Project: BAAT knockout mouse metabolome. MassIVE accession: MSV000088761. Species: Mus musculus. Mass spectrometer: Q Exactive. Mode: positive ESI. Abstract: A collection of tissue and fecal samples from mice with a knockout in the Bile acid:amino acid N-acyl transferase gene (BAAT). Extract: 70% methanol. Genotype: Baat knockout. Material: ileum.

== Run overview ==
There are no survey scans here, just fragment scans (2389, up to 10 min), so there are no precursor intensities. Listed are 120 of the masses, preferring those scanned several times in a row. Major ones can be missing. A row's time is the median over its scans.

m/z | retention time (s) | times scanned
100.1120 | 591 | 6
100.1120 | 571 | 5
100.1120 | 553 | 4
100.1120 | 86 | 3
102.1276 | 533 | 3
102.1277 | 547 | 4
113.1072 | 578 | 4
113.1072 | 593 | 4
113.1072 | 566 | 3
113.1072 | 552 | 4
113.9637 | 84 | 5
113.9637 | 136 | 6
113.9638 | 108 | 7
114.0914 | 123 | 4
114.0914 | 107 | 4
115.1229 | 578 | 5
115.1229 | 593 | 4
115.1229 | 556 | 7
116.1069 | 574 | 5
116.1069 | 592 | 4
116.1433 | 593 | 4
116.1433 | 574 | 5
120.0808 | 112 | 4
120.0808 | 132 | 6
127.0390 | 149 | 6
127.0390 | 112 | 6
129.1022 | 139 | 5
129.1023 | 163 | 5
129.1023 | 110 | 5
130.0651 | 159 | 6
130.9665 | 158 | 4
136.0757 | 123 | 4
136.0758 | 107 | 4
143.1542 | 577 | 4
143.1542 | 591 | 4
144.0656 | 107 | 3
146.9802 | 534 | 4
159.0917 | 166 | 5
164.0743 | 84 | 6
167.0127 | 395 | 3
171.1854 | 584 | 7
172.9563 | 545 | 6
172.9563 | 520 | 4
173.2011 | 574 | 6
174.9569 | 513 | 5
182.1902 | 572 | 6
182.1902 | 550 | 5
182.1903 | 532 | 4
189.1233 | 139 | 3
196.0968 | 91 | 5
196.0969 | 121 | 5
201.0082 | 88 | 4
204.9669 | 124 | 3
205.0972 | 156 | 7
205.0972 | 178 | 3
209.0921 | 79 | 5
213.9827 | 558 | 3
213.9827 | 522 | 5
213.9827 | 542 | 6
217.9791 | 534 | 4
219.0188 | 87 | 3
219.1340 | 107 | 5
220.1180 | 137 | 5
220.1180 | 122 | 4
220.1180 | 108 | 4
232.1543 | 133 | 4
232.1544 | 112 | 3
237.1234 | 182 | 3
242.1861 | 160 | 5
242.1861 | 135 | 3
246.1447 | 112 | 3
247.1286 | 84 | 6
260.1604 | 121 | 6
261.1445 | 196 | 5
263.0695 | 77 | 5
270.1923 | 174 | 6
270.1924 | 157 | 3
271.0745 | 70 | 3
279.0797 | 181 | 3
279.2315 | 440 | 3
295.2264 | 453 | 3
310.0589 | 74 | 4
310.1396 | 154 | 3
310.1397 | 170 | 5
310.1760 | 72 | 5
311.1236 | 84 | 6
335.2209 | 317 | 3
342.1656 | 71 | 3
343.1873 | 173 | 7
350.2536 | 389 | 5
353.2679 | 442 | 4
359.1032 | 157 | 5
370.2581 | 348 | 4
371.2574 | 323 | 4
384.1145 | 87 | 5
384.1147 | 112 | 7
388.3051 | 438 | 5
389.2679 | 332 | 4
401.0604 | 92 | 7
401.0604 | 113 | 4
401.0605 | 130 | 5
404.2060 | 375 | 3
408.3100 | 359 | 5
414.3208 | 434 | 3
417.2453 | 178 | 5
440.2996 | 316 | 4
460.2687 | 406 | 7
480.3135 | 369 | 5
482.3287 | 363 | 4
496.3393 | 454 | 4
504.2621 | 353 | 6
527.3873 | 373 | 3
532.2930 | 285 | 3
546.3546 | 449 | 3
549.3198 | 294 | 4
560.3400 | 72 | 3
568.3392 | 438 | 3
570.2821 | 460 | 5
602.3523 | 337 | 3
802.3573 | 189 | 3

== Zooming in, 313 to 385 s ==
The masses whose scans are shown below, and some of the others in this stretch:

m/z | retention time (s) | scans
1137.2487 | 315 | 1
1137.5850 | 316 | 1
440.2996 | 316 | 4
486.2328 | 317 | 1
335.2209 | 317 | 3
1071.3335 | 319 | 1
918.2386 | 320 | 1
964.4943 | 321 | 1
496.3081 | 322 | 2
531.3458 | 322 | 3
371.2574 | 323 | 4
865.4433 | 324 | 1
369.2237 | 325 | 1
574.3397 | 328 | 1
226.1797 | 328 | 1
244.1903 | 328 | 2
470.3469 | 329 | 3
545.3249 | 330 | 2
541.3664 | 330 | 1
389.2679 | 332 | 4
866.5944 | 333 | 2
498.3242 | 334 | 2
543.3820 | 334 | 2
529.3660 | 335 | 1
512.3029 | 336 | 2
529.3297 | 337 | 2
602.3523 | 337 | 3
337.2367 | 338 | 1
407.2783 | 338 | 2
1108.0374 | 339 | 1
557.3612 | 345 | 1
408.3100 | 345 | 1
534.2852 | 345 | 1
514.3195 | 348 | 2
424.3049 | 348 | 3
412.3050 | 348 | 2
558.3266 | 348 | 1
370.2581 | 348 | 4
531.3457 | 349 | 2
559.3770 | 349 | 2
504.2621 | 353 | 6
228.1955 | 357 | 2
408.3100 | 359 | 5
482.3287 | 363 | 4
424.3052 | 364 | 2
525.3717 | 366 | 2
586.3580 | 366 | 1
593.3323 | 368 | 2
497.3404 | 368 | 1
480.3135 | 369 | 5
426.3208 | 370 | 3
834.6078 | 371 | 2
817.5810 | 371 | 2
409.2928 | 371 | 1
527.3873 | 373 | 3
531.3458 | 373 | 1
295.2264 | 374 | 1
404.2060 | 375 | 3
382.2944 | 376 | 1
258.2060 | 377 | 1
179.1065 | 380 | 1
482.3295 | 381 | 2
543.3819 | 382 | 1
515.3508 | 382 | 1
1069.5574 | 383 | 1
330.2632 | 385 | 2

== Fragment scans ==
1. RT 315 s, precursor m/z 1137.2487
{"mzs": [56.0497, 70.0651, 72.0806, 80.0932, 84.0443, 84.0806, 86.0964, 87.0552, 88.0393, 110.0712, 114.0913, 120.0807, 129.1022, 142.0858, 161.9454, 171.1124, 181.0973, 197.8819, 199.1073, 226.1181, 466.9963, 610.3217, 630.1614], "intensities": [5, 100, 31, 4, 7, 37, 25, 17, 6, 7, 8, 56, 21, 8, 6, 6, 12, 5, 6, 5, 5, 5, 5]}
By mass alone: 129.1022 C6H13N2O+, 120.0807 C8H10N+, 114.0913 C6H12NO+, 110.0712 C5H8N3+, 88.0393 C3H6NO2+, 87.0552 C3H7N2O+, 86.0964 C5H12N+, 84.0806 C5H10N+, 84.0443 C4H6NO+, 72.0806 C4H10N+, 70.0651 C4H8N+, 56.0497 C3H6N+. Often a marker: 120.0807 (phenylalanine immonium), 86.0964 (leucine or isoleucine immonium), 84.0806 (lysine or pipecolate immonium); isomers are possible. Formula: undetermined. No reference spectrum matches.

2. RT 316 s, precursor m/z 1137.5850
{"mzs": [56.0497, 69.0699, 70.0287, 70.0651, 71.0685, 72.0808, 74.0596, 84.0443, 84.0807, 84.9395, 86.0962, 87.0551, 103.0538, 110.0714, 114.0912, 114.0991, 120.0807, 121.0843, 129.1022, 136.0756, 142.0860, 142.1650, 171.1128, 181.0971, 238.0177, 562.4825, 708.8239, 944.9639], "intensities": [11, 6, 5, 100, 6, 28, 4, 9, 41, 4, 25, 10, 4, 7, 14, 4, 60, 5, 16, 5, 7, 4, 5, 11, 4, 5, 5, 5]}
By mass alone: 171.1128 C8H15N2O2+, 142.0860 C7H12NO2+, 129.1022 C6H13N2O+, 120.0807 C8H10N+, 114.0912 C6H12NO+, 110.0714 C5H8N3+, 87.0551 C3H7N2O+, 86.0962 C5H12N+, 84.0807 C5H10N+, 84.0443 C4H6NO+, 72.0808 C4H10N+, 70.0651 C4H8N+, 70.0287 C3H4NO+, 69.0699 C5H9+, 56.0497 C3H6N+. Often a marker: 120.0807 (phenylalanine immonium), 86.0962 (leucine or isoleucine immonium), 84.0807 (lysine or pipecolate immonium); isomers are possible. Formula: undetermined. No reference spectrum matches.

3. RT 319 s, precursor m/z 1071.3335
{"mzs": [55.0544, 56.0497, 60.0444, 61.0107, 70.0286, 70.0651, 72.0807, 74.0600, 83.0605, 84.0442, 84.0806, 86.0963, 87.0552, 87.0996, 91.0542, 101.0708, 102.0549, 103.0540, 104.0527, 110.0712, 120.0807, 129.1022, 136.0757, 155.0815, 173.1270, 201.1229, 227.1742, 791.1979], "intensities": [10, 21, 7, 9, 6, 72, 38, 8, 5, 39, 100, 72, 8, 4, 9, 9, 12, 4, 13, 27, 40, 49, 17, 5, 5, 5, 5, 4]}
By mass alone: 136.0757 C8H10NO+, 129.1022 C6H13N2O+, 120.0807 C8H10N+, 110.0712 C5H8N3+, 102.0549 C4H8NO2+, 101.0708 C4H9N2O+, 91.0542 C7H7+, 87.0552 C3H7N2O+, 86.0963 C5H12N+, 84.0806 C5H10N+, 84.0442 C4H6NO+, 74.0600 C3H8NO+, 72.0807 C4H10N+, 70.0651 C4H8N+, 70.0286 C3H4NO+, 60.0444 C2H6NO+, 56.0497 C3H6N+, 55.0544 C4H7+. Often a marker: 136.0757 (tyrosine immonium), 120.0807 (phenylalanine immonium), 110.0712 (histidine immonium); isomers are possible. Formula: undetermined. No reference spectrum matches.

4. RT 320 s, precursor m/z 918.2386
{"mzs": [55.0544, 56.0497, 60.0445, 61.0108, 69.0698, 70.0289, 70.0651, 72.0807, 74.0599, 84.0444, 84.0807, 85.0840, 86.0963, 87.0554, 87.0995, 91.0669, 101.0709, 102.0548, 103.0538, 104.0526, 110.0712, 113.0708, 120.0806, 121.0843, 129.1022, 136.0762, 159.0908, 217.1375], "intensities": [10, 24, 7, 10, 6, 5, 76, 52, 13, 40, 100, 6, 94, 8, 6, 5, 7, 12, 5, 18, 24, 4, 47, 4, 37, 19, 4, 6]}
By mass alone: 136.0762 C8H10NO+, 129.1022 C6H13N2O+, 120.0806 C8H10N+, 110.0712 C5H8N3+, 102.0548 C4H8NO2+, 101.0709 C4H9N2O+, 87.0554 C3H7N2O+, 86.0963 C5H12N+, 84.0807 C5H10N+, 84.0444 C4H6NO+, 74.0599 C3H8NO+, 72.0807 C4H10N+, 70.0651 C4H8N+, 69.0698 C5H9+, 60.0445 C2H6NO+, 56.0497 C3H6N+, 55.0544 C4H7+. Often a marker: 136.0762 (tyrosine immonium), 120.0806 (phenylalanine immonium), 110.0712 (histidine immonium); isomers are possible. Formula: undetermined. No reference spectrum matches.

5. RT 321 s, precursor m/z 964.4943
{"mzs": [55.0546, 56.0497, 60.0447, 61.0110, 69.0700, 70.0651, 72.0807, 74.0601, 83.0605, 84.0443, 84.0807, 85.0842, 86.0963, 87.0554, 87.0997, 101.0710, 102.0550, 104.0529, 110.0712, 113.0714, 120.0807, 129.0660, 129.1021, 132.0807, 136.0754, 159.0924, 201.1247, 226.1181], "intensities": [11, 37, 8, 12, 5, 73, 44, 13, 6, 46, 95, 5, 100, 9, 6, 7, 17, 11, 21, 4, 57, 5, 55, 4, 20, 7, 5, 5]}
By mass alone: 136.0754 C8H10NO+, 129.1021 C6H13N2O+, 120.0807 C8H10N+, 110.0712 C5H8N3+, 102.0550 C4H8NO2+, 101.0710 C4H9N2O+, 87.0554 C3H7N2O+, 86.0963 C5H12N+, 84.0807 C5H10N+, 84.0443 C4H6NO+, 83.0605 C4H7N2+, 74.0601 C3H8NO+, 72.0807 C4H10N+, 70.0651 C4H8N+, 69.0700 C5H9+, 60.0447 C2H6NO+, 56.0497 C3H6N+, 55.0546 C4H7+. Often a marker: 136.0754 (tyrosine immonium), 120.0807 (phenylalanine immonium), 110.0712 (histidine immonium); isomers are possible. Formula: undetermined. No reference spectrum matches.

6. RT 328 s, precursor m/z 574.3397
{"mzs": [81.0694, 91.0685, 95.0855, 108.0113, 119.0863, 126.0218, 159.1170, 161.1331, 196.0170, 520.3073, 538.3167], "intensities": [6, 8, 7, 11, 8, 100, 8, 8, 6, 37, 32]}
Likely formula C29H51NO8S ([M+H]+, ion C29H52NO8S+). Estimated probability 0.94.
Peaks: 520.3073: C29H46NO5S+; 161.1331: C12H17+; 159.1170: C12H15+; 126.0218: C2H8NO3S+; 119.0863: C9H11+; 108.0113: C2H6NO2S+; 95.0855: C7H11+; 81.0694: C6H9+

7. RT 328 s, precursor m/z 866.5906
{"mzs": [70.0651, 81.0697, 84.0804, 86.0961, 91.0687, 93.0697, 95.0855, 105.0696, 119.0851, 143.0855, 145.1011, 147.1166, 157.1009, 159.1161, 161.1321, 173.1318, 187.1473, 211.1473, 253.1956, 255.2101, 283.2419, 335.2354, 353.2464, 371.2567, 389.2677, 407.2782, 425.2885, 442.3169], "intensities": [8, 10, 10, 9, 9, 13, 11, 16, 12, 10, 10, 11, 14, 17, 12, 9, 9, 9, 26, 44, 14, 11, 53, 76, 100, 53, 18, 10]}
By mass alone: 173.1318 C13H17+, 161.1321 C12H17+, 159.1161 C12H15+, 157.1009 C12H13+, 147.1166 C11H15+, 145.1011 C11H13+, 143.0855 C11H11+, 119.0851 C9H11+, 105.0696 C8H9+, 95.0855 C7H11+, 93.0697 C7H9+, 86.0961 C5H12N+, 84.0804 C5H10N+, 81.0697 C6H9+, 70.0651 C4H8N+. Formula: undetermined. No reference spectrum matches.

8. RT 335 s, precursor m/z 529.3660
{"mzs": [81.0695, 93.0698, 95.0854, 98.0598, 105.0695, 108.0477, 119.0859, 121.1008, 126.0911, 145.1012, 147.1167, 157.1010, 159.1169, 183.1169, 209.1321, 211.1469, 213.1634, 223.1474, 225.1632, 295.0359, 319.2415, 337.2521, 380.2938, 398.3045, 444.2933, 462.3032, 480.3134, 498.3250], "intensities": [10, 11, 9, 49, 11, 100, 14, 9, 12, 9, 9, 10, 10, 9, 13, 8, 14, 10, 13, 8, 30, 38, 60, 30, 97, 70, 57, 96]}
Losses from the precursor: CH5N to 498.3250. By mass alone: 159.1169 C12H15+, 157.1010 C12H13+, 147.1167 C11H15+, 145.1012 C11H13+, 126.0911 C7H12NO+, 121.1008 C9H13+, 119.0859 C9H11+, 105.0695 C8H9+, 98.0598 C5H8NO+, 95.0854 C7H11+, 93.0698 C7H9+, 81.0695 C6H9+. Ranked ion formulas (unconfirmed): C28H53N2O5S+, score 0.47. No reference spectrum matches.

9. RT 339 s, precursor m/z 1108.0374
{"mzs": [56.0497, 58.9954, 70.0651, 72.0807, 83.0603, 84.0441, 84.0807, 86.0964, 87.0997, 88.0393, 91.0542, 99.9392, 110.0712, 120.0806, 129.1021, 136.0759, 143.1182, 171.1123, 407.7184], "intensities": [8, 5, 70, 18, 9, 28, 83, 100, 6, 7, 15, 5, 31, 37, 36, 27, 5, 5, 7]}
By mass alone: 143.1182 C7H15N2O+, 136.0759 C8H10NO+, 129.1021 C6H13N2O+, 120.0806 C8H10N+, 110.0712 C5H8N3+, 91.0542 C7H7+, 88.0393 C3H6NO2+, 86.0964 C5H12N+, 84.0807 C5H10N+, 84.0441 C4H6NO+, 83.0603 C4H7N2+, 72.0807 C4H10N+, 70.0651 C4H8N+, 56.0497 C3H6N+. Often a marker: 136.0759 (tyrosine immonium), 120.0806 (phenylalanine immonium), 110.0712 (histidine immonium); isomers are possible. Formula: undetermined. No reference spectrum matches.

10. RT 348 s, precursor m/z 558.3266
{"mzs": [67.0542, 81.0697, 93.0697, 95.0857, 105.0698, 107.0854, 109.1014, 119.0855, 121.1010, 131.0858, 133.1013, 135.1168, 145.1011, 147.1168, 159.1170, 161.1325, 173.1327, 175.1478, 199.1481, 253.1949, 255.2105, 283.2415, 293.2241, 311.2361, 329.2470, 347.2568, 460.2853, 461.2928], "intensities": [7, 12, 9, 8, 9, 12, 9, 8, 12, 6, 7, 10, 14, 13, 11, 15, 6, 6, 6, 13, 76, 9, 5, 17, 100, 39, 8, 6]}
Likely formula C28H44O10 ([M+NH4]+, ion C28H48NO10+). Estimated probability 0.98.
Peaks: 347.2568: C22H35O3+; 329.2470: C22H33O2+; 283.2415: C21H31+; 255.2105: C19H27+; 253.1949: C19H25+; 199.1481: C15H19+; 175.1478: C13H19+; 173.1327: C13H17+; 161.1325: C12H17+; 159.1170: C12H15+; 147.1168: C11H15+; 145.1011: C11H13+; 135.1168: C10H15+; 133.1013: C10H13+; 131.0858: C10H11+; 121.1010: C9H13+; 119.0855: C9H11+; 109.1014: C8H13+; 107.0854: C8H11+; 105.0698: C8H9+; 95.0857: C7H11+; 93.0697: C7H9+; 81.0697: C6H9+; 67.0542: C5H7+

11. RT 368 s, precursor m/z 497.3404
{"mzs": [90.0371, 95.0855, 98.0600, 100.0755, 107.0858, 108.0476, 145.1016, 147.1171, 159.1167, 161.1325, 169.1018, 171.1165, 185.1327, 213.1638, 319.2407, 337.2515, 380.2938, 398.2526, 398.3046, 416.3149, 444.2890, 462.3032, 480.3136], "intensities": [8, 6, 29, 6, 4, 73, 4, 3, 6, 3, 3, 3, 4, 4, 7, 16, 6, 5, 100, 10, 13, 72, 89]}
Likely formula C27H45NO4S ([M+NH4]+, ion C27H49N2O4S+). Estimated probability 0.90.
Peaks: 480.3136: C27H46NO4S+; 462.3032: C27H44NO3S+; 416.3149: C26H42NO3+; 398.3046: C26H40NO2+; 398.2526: C25H36NOS+; 380.2938: C26H38NO+; 213.1638: C16H21+; 159.1167: C12H15+; 108.0476: C3H10NOS+; 107.0858: C8H11+; 100.0755: C5H10NO+; 98.0600: C5H8NO+; 95.0855: C7H11+; 90.0371: C3H8NS+
Chance of each structure for C27H45NO4S [M+NH4]+: CC(CCC(=O)NCCS(C)=O)C1CCC2C3C(O)CC4CC(=O)CCC4(C)C3CCC12C (in silico) 0.19; other 0.81

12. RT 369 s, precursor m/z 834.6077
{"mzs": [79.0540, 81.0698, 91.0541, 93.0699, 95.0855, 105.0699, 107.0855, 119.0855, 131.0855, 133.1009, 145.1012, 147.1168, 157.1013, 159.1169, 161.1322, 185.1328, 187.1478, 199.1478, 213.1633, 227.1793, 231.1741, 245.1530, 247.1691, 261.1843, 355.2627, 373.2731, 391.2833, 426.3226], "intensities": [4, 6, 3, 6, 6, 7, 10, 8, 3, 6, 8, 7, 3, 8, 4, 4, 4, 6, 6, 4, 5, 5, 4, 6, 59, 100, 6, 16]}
Tentatively cholic acid, CC(CCC(=O)O)C1CCC2C3C(O)CC4CC(O)CCC4(C)C3CC(O)C12C (C24H40O5, [2M+NH4]+). This ion alone may not settle the call. Estimated probability 0.53.
Peaks: 426.3226: C24H44NO5+; 391.2833: C24H39O4+; 373.2731: C24H37O3+; 355.2627: C24H35O2+; 261.1843: C17H25O2+; 245.1530: C16H21O2+; 231.1741: C16H23O+; 227.1793: C17H23+; 213.1633: C16H21+; 199.1478: C15H19+; 161.1322: C12H17+; 159.1169: C12H15+; 147.1168: C11H15+; 145.1012: C11H13+; 133.1009: C10H13+; 119.0855: C9H11+; 107.0855: C8H11+; 105.0699: C8H9+; 95.0855: C7H11+; 93.0699: C7H9+; 81.0698: C6H9+; 79.0540: C6H7+

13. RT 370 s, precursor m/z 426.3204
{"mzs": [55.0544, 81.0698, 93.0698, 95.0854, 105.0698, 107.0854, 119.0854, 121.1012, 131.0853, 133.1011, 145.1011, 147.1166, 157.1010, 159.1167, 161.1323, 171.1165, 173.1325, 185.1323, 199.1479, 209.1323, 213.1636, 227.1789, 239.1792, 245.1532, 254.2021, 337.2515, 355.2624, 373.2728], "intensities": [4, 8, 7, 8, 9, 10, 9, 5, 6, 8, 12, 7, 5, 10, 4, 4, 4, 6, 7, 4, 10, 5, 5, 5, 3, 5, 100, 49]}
Appears at about the same time as scan 12, and together they fit one molecule, C24H40O5, as [2M+NH4]+ there and [M+NH4]+ here. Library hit: cholic acid; C24H40O5; [M+NH4]+; OC1CC2C(C(O)CC3CC(O)CCC32C)C2CCC(C(C)CCC(=O)O)C12C.
Peaks: 373.2728: C24H37O3+; 355.2624: C24H35O2+; 337.2515: C24H33O+; 227.1789: C17H23+; 213.1636: C16H21+; 209.1323: C16H17+; 199.1479: C15H19+; 185.1323: C14H17+; 173.1325: C13H17+; 171.1165: C13H15+; 161.1323: C12H17+; 159.1167: C12H15+; 157.1010: C12H13+; 147.1166: C11H15+; 145.1011: C11H13+; 133.1011: C10H13+; 131.0853: C10H11+; 121.1012: C9H13+; 119.0854: C9H11+; 107.0854: C8H11+; 105.0698: C8H9+; 95.0854: C7H11+; 93.0698: C7H9+; 81.0698: C6H9+; 55.0544: C4H7+

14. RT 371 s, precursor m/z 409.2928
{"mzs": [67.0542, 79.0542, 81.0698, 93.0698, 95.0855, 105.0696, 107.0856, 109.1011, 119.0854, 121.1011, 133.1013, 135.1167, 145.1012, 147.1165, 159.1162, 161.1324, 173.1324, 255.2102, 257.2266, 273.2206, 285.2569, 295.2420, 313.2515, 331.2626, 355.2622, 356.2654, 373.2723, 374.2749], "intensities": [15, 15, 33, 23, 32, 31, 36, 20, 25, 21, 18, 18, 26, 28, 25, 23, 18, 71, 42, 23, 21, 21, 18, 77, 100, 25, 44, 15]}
Comes out with scan 13, and the two masses fit one molecule, C24H40O5, as [M+NH4]+ there and [M+H]+ here. That would make the ion C24H41O5+.
Peaks: 373.2723: C24H37O3+; 355.2622: C24H35O2+; 331.2626: C22H35O2+; 313.2515: C22H33O+; 295.2420: C22H31+; 285.2569: C21H33+; 273.2206: C19H29O+; 257.2266: C19H29+; 173.1324: C13H17+; 161.1324: C12H17+; 159.1162: C12H15+; 147.1165: C11H15+; 145.1012: C11H13+; 135.1167: C10H15+; 133.1013: C10H13+; 121.1011: C9H13+; 119.0854: C9H11+; 109.1011: C8H13+; 107.0856: C8H11+; 105.0696: C8H9+; 95.0855: C7H11+; 93.0698: C7H9+; 81.0698: C6H9+; 79.0542: C6H7+; 67.0542: C5H7+

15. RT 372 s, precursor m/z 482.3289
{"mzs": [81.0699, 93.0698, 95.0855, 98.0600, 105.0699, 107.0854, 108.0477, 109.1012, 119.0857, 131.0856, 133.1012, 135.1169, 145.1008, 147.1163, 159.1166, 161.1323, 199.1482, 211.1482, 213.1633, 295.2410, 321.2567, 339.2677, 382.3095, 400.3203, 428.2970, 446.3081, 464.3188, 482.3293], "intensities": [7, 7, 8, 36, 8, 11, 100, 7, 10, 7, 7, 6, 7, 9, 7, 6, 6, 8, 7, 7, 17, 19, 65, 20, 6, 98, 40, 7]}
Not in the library, but it fragments like a known compound (CC(CCC(=O)O)C1CCC2C3C(O)CC4CC(N(C)CCS(=O)(=O)O)CCC4(C)C3CCC12C) offset by -31.9898 = -O2. Ion C27H48NO4S+, neutral C27H47NO4S. Treat the relationship as a lead only.
Peaks: 482.3293: precursor; 464.3188: C27H46NO3S+; 446.3081: C27H44NO2S+; 428.2970: C27H42NOS+; 339.2677: C24H35O+; 321.2567: C24H33+; 213.1633: C16H21+; 211.1482: C16H19+; 199.1482: C15H19+; 161.1323: C12H17+; 159.1166: C12H15+; 147.1163: C11H15+; 145.1008: C11H13+; 135.1169: C10H15+; 133.1012: C10H13+; 131.0856: C10H11+; 119.0857: C9H11+; 109.1012: C8H13+; 108.0477: C3H10NOS+; 107.0854: C8H11+; 105.0699: C8H9+; 95.0855: C7H11+; 93.0698: C7H9+; 81.0699: C6H9+

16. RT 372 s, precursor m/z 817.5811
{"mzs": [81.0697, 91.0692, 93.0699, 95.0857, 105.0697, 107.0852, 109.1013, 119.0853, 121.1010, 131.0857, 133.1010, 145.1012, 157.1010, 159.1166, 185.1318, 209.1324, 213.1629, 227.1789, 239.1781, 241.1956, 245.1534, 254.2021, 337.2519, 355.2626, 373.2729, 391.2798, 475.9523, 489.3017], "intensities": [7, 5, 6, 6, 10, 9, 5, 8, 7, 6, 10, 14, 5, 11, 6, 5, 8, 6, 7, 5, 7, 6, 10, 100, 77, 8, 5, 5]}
Appears at about the same time as scan 13, and the two masses fit one molecule, C24H40O5, as [M+NH4]+ there and [2M+H]+ here. The ion is then C48H81O10+.
Peaks: 373.2729: C24H37O3+; 355.2626: C24H35O2+; 337.2519: C24H33O+; 245.1534: C16H21O2+; 241.1956: C18H25+; 227.1789: C17H23+; 213.1629: C16H21+; 209.1324: C16H17+; 185.1318: C14H17+; 159.1166: C12H15+; 157.1010: C12H13+; 145.1012: C11H13+; 133.1010: C10H13+; 131.0857: C10H11+; 121.1010: C9H13+; 119.0853: C9H11+; 109.1013: C8H13+; 107.0852: C8H11+; 105.0697: C8H9+; 95.0857: C7H11+; 93.0699: C7H9+; 81.0697: C6H9+

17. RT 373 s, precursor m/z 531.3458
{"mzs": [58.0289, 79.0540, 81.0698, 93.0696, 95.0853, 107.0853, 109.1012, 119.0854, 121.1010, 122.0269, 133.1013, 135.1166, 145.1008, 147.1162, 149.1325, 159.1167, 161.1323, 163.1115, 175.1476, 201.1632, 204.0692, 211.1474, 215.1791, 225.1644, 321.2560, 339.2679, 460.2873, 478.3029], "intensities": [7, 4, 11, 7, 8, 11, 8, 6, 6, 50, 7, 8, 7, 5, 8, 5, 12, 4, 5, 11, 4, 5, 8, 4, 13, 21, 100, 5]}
Ion formula probably C27H51N2O6S+. Estimated probability 0.54.
Peaks: 460.2873: C27H42NO3S+; 339.2679: C24H35O+; 225.1644: C17H21+; 215.1791: C16H23+; 211.1474: C16H19+; 204.0692: C8H14NO3S+; 201.1632: C15H21+; 175.1476: C13H19+; 163.1115: C11H15O+; 161.1323: C12H17+; 159.1167: C12H15+; 149.1325: C11H17+; 147.1162: C11H15+; 145.1008: C11H13+; 135.1166: C10H15+; 133.1013: C10H13+; 122.0269: C3H8NO2S+; 121.1010: C9H13+; 119.0854: C9H11+; 109.1012: C8H13+; 107.0853: C8H11+; 95.0853: C7H11+; 93.0696: C7H9+; 81.0698: C6H9+; 79.0540: C6H7+; 58.0289: C2H4NO+

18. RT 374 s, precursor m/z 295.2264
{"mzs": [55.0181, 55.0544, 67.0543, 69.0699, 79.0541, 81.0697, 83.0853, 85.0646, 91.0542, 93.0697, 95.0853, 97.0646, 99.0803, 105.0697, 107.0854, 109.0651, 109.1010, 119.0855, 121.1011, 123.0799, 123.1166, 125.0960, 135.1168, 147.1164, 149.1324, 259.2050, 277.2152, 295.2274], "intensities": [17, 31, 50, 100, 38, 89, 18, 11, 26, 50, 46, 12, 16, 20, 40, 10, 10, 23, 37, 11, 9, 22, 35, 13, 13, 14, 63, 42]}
Composition C18H31O3+; not identified further. Estimated probability 1.00.
Peaks: 295.2274: precursor; 277.2152: C18H29O2+; 259.2050: C18H27O+; 149.1324: C11H17+; 147.1164: C11H15+; 135.1168: C10H15+; 125.0960: C8H13O+; 123.1166: C9H15+; 123.0799: C8H11O+; 121.1011: C9H13+; 119.0855: C9H11+; 109.1010: C8H13+; 109.0651: C7H9O+; 107.0854: C8H11+; 105.0697: C8H9+; 99.0803: C6H11O+; 97.0646: C6H9O+; 95.0853: C7H11+; 93.0697: C7H9+; 91.0542: C7H7+; 85.0646: C5H9O+; 83.0853: C6H11+; 81.0697: C6H9+; 79.0541: C6H7+; 69.0699: C5H9+; 67.0543: C5H7+; 55.0544: C4H7+; 55.0181: C3H3O+

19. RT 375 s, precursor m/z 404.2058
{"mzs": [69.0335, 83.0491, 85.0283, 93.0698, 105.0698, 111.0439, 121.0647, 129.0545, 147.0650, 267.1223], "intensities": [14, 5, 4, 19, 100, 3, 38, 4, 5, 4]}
Likely formula C22H26O6 ([M+NH4]+, ion C22H30NO6+). Estimated probability 0.98.
Peaks: 147.0650: C6H11O4+; 129.0545: C6H9O3+; 121.0647: C8H9O+; 105.0698: C8H9+; 93.0698: C7H9+; 83.0491: C5H7O+; 69.0335: C4H5O+
Chance of each structure for C22H26O6 [M+NH4]+: Cc1ccc(C2OC3COC(c4ccc(C)cc4)OC3C(C(O)CO)O2)cc1 0.47; Cc1ccc(C2OCC(C(O)C(O)C3COC(c4ccc(C)cc4)O3)O2)cc1 0.09; Cc1ccccc1C1OC2COC(c3ccccc3C)OC2C(C(O)CO)O1 0.04; Cc1ccc(C2OCC(C3OC(c4ccc(C)cc4)OC3C(O)CO)O2)cc1 0.03; other 0.37

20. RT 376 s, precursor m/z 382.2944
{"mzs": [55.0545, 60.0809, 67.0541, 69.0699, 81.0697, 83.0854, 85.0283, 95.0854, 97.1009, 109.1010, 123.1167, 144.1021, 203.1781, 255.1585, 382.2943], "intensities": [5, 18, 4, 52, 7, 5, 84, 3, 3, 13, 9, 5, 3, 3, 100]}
Level 3: CAR 15:2 | C22H39NO4 | [M+H]+.
Peaks: 382.2943: precursor; 144.1021: C7H14NO2+; 123.1167: C9H15+; 109.1010: C8H13+; 97.1009: C7H13+; 85.0283: C4H5O2+; 83.0854: C6H11+; 81.0697: C6H9+; 69.0699: C5H9+; 67.0541: C5H7+; 60.0809: C3H10N+; 55.0545: C4H7+

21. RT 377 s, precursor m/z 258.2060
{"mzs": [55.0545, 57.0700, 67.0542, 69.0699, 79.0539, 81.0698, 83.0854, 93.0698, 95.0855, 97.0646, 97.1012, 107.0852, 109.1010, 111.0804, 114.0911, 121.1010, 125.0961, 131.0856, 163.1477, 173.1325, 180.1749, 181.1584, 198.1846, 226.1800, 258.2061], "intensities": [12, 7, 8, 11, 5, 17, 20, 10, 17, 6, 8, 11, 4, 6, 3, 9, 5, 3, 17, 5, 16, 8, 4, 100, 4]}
Composition C14H28NO3+; not identified further. Estimated probability 1.00.
Peaks: 258.2061: precursor; 226.1800: C13H24NO2+; 181.1584: C12H21O+; 180.1749: C12H22N+; 173.1325: C13H17+; 163.1477: C12H19+; 125.0961: C8H13O+; 121.1010: C9H13+; 111.0804: C7H11O+; 107.0852: C8H11+; 97.1012: C7H13+; 97.0646: C6H9O+; 95.0855: C7H11+; 93.0698: C7H9+; 83.0854: C6H11+; 81.0698: C6H9+; 79.0539: C6H7+; 69.0699: C5H9+; 67.0542: C5H7+; 57.0700: C4H9+; 55.0545: C4H7+

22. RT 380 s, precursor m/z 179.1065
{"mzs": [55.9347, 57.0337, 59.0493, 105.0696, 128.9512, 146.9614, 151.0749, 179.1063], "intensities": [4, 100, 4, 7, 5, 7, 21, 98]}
Likely formula C11H14O2 ([M+H]+, ion C11H15O2+). Estimated probability 0.97.
Peaks: 179.1063: precursor; 151.0749: C9H11O2+; 105.0696: C8H9+; 59.0493: C3H7O+; 57.0337: C3H5O+
Chance of each structure for C11H14O2 [M+H]+: 1-(4-ethoxyphenyl)propan-1-one, CCOc1ccc(C(=O)CC)cc1 0.19; 5-phenylvaleric acid, O=C(O)CCCCc1ccccc1 0.05; other 0.76

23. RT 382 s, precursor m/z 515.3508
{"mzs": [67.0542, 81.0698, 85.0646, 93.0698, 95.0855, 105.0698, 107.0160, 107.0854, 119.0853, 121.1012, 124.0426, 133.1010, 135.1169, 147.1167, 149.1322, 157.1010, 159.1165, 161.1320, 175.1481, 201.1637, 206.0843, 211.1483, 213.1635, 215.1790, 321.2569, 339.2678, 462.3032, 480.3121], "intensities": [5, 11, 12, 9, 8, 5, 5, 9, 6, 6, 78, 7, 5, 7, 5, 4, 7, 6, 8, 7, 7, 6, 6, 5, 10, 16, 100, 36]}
Level 3: related to the [M+NH4]+ ion of Taurochenodeoxycholic acid, CC(CCC(=O)NCCS(=O)(=O)O)C1CCC2C3C(O)CC4CC(O)CCC4(C)C3CCC12C, with +CH2 -O (-1.9793 Da). That gives C27H47NO5S ([M+NH4]+). The scaffold is a hypothesis.
Peaks: 480.3121: C27H46NO4S+; 462.3032: C27H44NO3S+; 339.2678: C24H35O+; 215.1790: C16H23+; 206.0843: C8H16NO3S+; 201.1637: C15H21+; 175.1481: C13H19+; 161.1320: C12H17+; 159.1165: C12H15+; 149.1322: C11H17+; 147.1167: C11H15+; 135.1169: C10H15+; 133.1010: C10H13+; 124.0426: C3H10NO2S+; 121.1012: C9H13+; 119.0853: C9H11+; 107.0854: C8H11+; 105.0698: C8H9+; 95.0855: C7H11+; 93.0698: C7H9+; 85.0646: C5H9O+; 81.0698: C6H9+; 67.0542: C5H7+

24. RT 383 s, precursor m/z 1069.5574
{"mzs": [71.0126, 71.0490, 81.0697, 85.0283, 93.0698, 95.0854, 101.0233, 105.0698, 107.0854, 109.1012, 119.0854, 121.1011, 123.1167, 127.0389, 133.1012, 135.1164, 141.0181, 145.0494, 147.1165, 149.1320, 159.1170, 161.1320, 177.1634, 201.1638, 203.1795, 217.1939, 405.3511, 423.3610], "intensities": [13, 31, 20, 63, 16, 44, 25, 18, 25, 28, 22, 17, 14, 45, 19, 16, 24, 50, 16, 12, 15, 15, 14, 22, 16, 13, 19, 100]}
Soyasaponin bg, CC1=C(O)C(=O)CC(OC2CC(C)(C)CC3C4=CCC5C6(C)CCC(OC7OC(C(=O)O)C(O)C(O)C7OC7OC(CO)C(O)C(O)C7OC7OC(C)C(O)C(O)C7O)C(C)(CO)C6CCC5(C)C4(C)CCC23C)O1 or a close isomer (C54H84O21, [M+H]+). Estimated probability 0.91.
Peaks: 423.3610: C30H47O+; 405.3511: C30H45+; 203.1795: C15H23+; 201.1638: C15H21+; 177.1634: C13H21+; 161.1320: C12H17+; 159.1170: C12H15+; 149.1320: C11H17+; 147.1165: C11H15+; 145.0494: C6H9O4+; 141.0181: C6H5O4+; 135.1164: C10H15+; 133.1012: C10H13+; 127.0389: C6H7O3+; 123.1167: C9H15+; 121.1011: C9H13+; 119.0854: C9H11+; 109.1012: C8H13+; 107.0854: C8H11+; 105.0698: C8H9+; 101.0233: C4H5O3+; 95.0854: C7H11+; 93.0698: C7H9+; 85.0283: C4H5O2+; 81.0697: C6H9+; 71.0490: C4H7O+; 71.0126: C3H3O2+
Chance of each structure: Soyasaponin bg, CC1=C(O)C(=O)CC(OC2CC(C)(C)CC3C4=CCC5C6(C)CCC(OC7OC(C(=O)O)C(O)C(O)C7OC7OC(CO)C(O)C(O)C7OC7OC(C)C(O)C(O)C7O)C(C)(CO)C6CCC5(C)C4(C)CCC23C)O1 as [M+H]+ 0.22; Primulic acid, CC1OC(OC2C(OC3CCC4(C)C(CCC5(C)C4CC=C4C6CC(C)(C)CCC6(CO)C(O)CC45C)C3(C)C)OC(C(=O)O)C(OC3OC(COC4OC(CO)C(O)C(O)C4O)C(O)C(O)C3O)C2O)C(O)C(O)C1O as [M+H-2H2O]+ 0.03; other 0.75

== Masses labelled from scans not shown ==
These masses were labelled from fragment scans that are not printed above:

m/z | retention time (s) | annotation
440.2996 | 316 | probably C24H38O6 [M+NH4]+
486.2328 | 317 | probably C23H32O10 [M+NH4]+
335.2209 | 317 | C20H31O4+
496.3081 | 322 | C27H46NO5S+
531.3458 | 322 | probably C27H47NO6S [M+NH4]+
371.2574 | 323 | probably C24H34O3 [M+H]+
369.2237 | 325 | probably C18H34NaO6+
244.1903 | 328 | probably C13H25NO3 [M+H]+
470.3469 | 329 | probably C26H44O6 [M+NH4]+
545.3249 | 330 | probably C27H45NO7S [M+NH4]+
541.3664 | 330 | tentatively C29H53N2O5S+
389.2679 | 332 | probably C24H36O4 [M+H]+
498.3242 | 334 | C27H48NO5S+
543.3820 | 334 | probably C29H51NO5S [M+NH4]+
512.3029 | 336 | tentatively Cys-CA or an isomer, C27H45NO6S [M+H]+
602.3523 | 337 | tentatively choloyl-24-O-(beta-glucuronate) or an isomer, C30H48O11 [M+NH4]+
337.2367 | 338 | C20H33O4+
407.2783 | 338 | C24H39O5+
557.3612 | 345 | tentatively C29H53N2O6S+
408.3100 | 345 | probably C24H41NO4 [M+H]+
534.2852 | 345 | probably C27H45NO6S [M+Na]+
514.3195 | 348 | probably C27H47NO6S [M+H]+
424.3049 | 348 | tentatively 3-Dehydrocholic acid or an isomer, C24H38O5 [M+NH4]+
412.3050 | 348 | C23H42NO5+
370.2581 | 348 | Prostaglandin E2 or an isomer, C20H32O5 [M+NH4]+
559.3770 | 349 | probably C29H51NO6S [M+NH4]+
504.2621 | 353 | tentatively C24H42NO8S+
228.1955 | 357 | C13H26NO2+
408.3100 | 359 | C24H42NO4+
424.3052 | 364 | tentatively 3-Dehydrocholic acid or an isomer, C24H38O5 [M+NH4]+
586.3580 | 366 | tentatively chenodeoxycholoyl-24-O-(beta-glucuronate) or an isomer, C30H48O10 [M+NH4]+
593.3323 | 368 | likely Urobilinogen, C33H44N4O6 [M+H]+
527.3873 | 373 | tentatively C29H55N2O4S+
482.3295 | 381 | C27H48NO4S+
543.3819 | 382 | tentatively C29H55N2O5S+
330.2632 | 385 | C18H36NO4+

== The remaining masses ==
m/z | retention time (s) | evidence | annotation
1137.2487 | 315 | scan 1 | unknown
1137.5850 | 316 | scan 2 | unknown
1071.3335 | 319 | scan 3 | unknown
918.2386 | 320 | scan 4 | unknown
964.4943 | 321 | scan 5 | unknown
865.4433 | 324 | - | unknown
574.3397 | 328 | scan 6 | probably C29H51NO8S [M+H]+
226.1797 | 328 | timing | probably [M+H-H2O]+ of the molecule that gives 244.1903 (C13H25NO3)
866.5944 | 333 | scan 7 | unknown
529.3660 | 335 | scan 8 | unknown
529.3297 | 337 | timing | probably [M+NH4]+ of the molecule that gives 512.3029 (tentatively Cys-CA or an isomer)
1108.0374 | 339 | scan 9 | unknown
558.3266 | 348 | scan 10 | probably C28H44O10 [M+NH4]+
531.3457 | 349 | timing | probably [M+NH4]+ of the molecule that gives 514.3195 (C27H47NO6S)
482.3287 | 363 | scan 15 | C27H48NO4S+
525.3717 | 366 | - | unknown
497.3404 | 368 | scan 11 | probably C27H45NO4S [M+NH4]+
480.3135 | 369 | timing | probably [M+H]+ of the molecule that gives 497.3404 (C27H45NO4S)
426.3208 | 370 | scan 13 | putatively cholic acid, C24H40O5 [M+NH4]+
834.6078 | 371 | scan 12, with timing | probably [2M+NH4]+ of the molecule that gives 426.3208 (putatively cholic acid)
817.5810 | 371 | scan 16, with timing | probably [2M+H]+ of the molecule that gives 426.3208 (putatively cholic acid)
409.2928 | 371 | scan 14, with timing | probably [M+H]+ of the molecule that gives 426.3208 (putatively cholic acid)
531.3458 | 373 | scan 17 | tentatively C27H51N2O6S+
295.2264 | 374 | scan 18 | C18H31O3+
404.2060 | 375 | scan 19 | probably C22H26O6 [M+NH4]+
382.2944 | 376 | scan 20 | CAR 15:2, C22H39NO4 [M+H]+
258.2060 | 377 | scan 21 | C14H28NO3+
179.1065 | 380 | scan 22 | probably C11H14O2 [M+H]+
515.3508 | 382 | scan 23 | probably C27H47NO5S [M+NH4]+
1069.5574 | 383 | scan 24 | Soyasaponin bg or an isomer, C54H84O21 [M+H]+

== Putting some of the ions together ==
- At 328 s, 2 masses probably come from one molecule, C13H25NO3: 244.1903 [M+H]+ and 226.1797 [M+H-H2O]+.
- At 336 s, 2 masses probably come from one molecule, tentatively Cys-CA or an isomer (C27H45NO6S): 512.3029 [M+H]+ and 529.3297 [M+NH4]+.
- At 348 s, 2 masses probably come from one molecule, C27H47NO6S: 514.3195 [M+H]+ and 531.3457 [M+NH4]+.
- At 368 s, 2 masses probably come from one molecule, C27H45NO4S: 497.3404 [M+NH4]+ and 480.3135 [M+H]+.
- At 370 s, 4 masses probably come from one molecule, putatively cholic acid (C24H40O5): 426.3208 [M+NH4]+, 409.2928 [M+H]+, 817.5810 [2M+H]+ and 834.6078 [2M+NH4]+.